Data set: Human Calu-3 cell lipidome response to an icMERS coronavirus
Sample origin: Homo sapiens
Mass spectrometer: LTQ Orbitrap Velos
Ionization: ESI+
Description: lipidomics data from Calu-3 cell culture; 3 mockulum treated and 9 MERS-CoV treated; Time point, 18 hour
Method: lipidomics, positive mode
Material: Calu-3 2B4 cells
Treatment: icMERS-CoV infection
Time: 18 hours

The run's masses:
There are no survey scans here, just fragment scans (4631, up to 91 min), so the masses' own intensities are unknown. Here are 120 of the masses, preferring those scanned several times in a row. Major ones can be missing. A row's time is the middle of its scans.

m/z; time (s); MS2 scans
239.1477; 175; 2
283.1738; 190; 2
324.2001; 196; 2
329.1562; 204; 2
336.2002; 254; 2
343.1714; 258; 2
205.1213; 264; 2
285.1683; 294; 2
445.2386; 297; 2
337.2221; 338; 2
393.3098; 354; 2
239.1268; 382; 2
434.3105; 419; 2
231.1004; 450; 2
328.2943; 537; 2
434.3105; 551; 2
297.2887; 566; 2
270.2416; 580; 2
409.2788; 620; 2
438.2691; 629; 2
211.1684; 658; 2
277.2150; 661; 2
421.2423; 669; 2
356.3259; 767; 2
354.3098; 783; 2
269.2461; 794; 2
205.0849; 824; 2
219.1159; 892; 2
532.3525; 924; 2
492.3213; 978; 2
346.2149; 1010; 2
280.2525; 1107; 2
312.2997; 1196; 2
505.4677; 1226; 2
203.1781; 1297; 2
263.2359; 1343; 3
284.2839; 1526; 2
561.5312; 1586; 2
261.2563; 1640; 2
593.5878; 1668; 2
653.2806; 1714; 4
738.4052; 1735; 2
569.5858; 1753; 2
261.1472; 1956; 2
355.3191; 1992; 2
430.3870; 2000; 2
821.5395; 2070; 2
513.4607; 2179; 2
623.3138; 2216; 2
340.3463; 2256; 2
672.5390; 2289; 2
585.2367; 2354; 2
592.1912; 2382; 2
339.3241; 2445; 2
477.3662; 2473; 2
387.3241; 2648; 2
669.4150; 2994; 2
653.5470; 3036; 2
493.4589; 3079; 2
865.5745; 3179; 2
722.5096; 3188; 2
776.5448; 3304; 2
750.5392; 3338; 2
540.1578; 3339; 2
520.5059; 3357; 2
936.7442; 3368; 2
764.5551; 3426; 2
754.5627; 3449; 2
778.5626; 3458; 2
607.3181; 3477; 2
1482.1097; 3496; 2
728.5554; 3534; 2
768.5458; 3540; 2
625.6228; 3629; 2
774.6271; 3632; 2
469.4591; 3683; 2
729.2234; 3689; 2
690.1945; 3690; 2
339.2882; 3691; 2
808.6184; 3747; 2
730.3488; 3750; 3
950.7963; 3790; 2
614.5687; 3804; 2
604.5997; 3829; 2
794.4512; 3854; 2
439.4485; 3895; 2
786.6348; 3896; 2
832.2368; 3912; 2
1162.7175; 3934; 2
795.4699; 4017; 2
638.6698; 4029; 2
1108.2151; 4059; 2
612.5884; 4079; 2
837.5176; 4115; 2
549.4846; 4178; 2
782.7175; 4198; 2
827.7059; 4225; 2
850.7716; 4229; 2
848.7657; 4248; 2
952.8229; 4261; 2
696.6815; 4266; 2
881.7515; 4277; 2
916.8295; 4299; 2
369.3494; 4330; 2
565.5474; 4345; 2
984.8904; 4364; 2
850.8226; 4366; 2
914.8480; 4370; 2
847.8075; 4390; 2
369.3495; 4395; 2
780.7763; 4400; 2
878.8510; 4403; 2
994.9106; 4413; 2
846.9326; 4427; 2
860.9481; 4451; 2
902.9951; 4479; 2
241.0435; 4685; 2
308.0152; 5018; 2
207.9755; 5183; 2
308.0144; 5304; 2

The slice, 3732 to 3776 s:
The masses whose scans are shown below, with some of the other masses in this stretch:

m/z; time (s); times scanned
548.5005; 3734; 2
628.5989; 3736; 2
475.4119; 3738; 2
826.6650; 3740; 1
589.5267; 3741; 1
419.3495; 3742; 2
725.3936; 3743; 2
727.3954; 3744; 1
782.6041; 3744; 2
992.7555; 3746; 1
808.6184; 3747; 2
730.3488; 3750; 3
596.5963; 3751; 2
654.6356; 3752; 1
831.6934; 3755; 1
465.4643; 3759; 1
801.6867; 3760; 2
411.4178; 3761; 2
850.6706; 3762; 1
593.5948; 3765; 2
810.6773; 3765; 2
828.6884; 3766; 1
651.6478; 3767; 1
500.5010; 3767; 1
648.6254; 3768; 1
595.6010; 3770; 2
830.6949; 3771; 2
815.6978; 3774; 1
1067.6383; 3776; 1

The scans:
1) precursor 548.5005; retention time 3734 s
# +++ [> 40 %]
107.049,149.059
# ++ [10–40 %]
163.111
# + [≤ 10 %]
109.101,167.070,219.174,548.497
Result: [M+NH4]+ of C35H62O3; probably Irganox 1076, CCCCCCCCCCCCCCCCCCOC(=O)CCc1cc(C(C)(C)C)c(O)c(C(C)(C)C)c1 or a near isomer. Likely class: Fatty Acyls.
Assigned peaks: 548.497 = precursor | 167.070 = C9H11O3+ | 163.111 = C11H15O+ | 149.059 = C9H9O2+ | 107.049 = C7H7O+

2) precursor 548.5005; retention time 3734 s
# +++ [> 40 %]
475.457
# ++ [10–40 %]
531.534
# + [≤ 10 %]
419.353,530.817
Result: Composition C35H66NO3+; not identified further. A better scan would help confirm this. Much of the strong signal is not assigned to this ion.

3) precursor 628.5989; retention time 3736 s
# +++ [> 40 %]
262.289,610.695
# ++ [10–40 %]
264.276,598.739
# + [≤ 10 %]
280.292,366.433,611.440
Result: Composition C42H78NO2+; not identified further. A better scan would help confirm this. Much of the strong signal is not assigned to this ion.

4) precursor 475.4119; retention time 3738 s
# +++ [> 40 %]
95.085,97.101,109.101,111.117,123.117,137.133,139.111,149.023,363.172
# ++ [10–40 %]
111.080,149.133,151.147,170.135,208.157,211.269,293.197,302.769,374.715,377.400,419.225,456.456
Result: Ion formula probably C31H55O3+.
Chance of each structure for C31H54O3 [M+H]+: CC(=O)OCCC(CCC(C)C1CCC2C3CCC4CCCCC4(CO)C3CCC12C)C(C)C (7%) | CCC(CCC(C)C1CCC2C3CCC4CC(OC(=O)CO)CCC4(C)C3CCC12C)C(C)C (7%) | CC=C1CC(OC(=O)OCC)CCC1(C)C1CCC2(C)C(C(C)CCCC(C)C)CCC2C1C (5%) | none of these (81%)
Assigned peaks: 151.147 = C11H19+ | 149.133 = C11H17+ | 139.111 = C9H15O+ | 137.133 = C10H17+ | 123.117 = C9H15+ | 111.117 = C8H15+ | 111.080 = C7H11O+ | 109.101 = C8H13+ | 97.101 = C7H13+ | 95.085 = C7H11+

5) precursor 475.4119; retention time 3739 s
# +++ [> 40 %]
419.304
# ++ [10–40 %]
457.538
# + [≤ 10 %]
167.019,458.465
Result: Ion formula probably C31H55O3+. A better scan would help confirm this. Much of the strong signal is not assigned to this ion.

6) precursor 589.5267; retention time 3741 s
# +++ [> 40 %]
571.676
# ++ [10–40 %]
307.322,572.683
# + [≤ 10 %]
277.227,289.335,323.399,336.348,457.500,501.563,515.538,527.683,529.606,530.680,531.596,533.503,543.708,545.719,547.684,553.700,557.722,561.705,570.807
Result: Reads as inorganic or metal-containing ion.

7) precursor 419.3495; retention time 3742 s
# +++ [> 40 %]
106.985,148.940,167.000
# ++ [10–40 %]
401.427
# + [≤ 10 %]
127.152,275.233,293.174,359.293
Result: Composition C27H47O3+; not identified further. A better scan would help confirm this. Much of the strong signal is not assigned to this ion.

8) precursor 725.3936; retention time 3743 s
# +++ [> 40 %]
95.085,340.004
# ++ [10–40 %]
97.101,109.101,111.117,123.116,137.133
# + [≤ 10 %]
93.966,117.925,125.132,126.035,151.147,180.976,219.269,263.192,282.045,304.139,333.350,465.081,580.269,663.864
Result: Fragments with one fitting formula: 137.133 C10H17+, 125.132 C9H17+, 123.116 C9H15+, 111.117 C8H15+, 109.101 C8H13+, 97.101 C7H13+, 95.085 C7H11+.

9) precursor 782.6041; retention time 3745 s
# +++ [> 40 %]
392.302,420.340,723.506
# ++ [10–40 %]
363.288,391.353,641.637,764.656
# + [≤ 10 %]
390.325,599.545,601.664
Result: Ion formula probably C45H85NO7P+. A better scan would help confirm this.

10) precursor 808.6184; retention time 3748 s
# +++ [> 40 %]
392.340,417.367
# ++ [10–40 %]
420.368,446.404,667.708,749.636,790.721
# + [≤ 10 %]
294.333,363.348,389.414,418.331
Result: Composition C47H87NO7P+; not identified further. A better scan would help confirm this.

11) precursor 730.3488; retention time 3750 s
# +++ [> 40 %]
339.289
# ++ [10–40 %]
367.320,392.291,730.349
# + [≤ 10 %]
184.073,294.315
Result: Ranked ion formulas (unconfirmed): C49H48NO5+, score 0.12.

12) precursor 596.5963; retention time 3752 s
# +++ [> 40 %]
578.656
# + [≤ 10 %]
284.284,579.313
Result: Composition C38H78NO3+; not identified further. A better scan would help confirm this. Much of the strong signal is not assigned to this ion.

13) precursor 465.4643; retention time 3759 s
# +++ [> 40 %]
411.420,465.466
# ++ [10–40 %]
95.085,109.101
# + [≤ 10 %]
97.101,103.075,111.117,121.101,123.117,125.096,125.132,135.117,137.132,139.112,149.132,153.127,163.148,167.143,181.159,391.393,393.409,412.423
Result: Ion formula probably C31H61O2+. Another ion of the same compound would help confirm this.
Assigned peaks: 465.466 = precursor | 411.420 = C27H55O2+ (C4H6 lost) | 393.409 = C27H53O+ (C4H8O lost) | 391.393 = C27H51O+ (C4H10O lost) | 167.143 = C11H19O+ | 163.148 = C12H19+ | 153.127 = C10H17O+ | 149.132 = C11H17+ | 139.112 = C9H15O+ | 137.132 = C10H17+ | 135.117 = C10H15+ | 125.132 = C9H17+ | 125.096 = C8H13O+ | 123.117 = C9H15+ | 111.117 = C8H15+ | 109.101 = C8H13+ | 103.075 = C5H11O2+ | 97.101 = C7H13+ | 95.085 = C7H11+

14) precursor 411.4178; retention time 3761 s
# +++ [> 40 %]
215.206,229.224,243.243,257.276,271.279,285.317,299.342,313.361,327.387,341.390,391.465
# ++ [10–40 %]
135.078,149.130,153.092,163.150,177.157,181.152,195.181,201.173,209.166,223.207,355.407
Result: Ion formula probably C27H55O2+. A better scan would help confirm this. Much of the strong signal is not assigned to this ion.

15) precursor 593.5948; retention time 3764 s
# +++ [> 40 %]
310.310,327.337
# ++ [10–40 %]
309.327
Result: [M+H]+ of C38H76N2O2; probably CCCCCCCCCCCCCCCCCC(=O)NCCNC(=O)CCCCCCCCCCCCCCCCC or a near isomer. Likely class: Fatty Acyls.
Assigned peaks: 327.337 = C20H43N2O+ | 310.310 = C20H40NO+ | 309.327 = C20H41N2+

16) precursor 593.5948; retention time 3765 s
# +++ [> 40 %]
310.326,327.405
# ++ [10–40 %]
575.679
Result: Ion formula probably C38H77N2O2+. A better scan would help confirm this.

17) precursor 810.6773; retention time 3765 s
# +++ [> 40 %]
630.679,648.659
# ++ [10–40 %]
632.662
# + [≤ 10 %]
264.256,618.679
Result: Composition C48H92NO8+; not identified further. A better scan would help confirm this.

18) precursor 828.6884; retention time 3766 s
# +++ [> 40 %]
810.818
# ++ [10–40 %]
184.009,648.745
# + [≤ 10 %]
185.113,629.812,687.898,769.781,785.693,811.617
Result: Ion formula probably C48H94NO9+. A better scan would help confirm this. Much of the strong signal is not assigned to this ion.

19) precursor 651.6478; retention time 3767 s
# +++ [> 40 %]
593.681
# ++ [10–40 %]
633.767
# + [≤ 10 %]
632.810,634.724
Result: Reads as inorganic or metal-containing ion. A better scan would help confirm this.

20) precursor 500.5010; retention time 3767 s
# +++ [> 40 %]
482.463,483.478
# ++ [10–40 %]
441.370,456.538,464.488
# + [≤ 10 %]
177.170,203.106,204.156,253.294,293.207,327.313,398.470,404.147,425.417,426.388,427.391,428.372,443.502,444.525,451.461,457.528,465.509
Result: Ion formula probably C31H66NO3+.

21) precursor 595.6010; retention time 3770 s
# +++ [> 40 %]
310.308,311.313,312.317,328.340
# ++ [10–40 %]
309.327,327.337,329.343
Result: Ion formula probably C38H77N2O2+. The selected precursor is its M+2 isotope peak.

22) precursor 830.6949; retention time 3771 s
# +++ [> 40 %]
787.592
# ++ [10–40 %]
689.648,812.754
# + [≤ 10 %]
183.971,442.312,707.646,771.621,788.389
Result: Composition C48H97NO7P+; not identified further. A better scan would help confirm this. Much of the strong signal is not assigned to this ion.

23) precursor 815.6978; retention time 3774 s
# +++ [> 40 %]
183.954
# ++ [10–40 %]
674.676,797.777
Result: Ion formula probably C47H96N2O6P+. A better scan would help confirm this.

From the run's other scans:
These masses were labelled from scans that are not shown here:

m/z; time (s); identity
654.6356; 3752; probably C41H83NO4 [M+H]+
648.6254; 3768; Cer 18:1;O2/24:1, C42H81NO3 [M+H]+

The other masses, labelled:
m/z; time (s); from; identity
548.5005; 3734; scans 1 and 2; likely Irganox 1076 or an isomer, C35H62O3 [M+NH4]+, usually a lab contaminant
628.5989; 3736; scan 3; probably C42H78NO2+ (the spectrum may be mixed)
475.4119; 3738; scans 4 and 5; tentatively C31H55O3+
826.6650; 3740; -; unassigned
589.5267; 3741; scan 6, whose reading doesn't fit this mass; unassigned
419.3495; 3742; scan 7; probably C27H47O3+ (the spectrum may be mixed)
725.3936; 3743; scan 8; unassigned
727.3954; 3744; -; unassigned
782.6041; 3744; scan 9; tentatively C45H85NO7P+
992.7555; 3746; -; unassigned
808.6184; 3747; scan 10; probably C47H87NO7P+
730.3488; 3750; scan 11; unassigned
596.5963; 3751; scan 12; probably C38H78NO3+ (the spectrum may be mixed)
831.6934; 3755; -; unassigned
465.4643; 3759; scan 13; tentatively C31H61O2+
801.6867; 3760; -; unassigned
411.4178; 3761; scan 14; tentatively C27H55O2+ (the spectrum may be mixed)
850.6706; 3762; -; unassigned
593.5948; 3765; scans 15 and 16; likely CCCCCCCCCCCCCCCCCC(=O)NCCNC(=O)CCCCCCCCCCCCCCCCC or an isomer, C38H76N2O2 [M+H]+, usually a lab contaminant
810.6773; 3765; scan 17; probably C48H92NO8+
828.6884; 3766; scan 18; tentatively C48H94NO9+ (the spectrum may be mixed)
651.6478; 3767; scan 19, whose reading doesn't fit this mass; unassigned
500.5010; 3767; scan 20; tentatively C31H66NO3+
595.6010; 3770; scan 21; perhaps an isotope peak of C38H77N2O2+
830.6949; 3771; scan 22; probably C48H97NO7P+ (the spectrum may be mixed)
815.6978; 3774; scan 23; tentatively C47H96N2O6P+
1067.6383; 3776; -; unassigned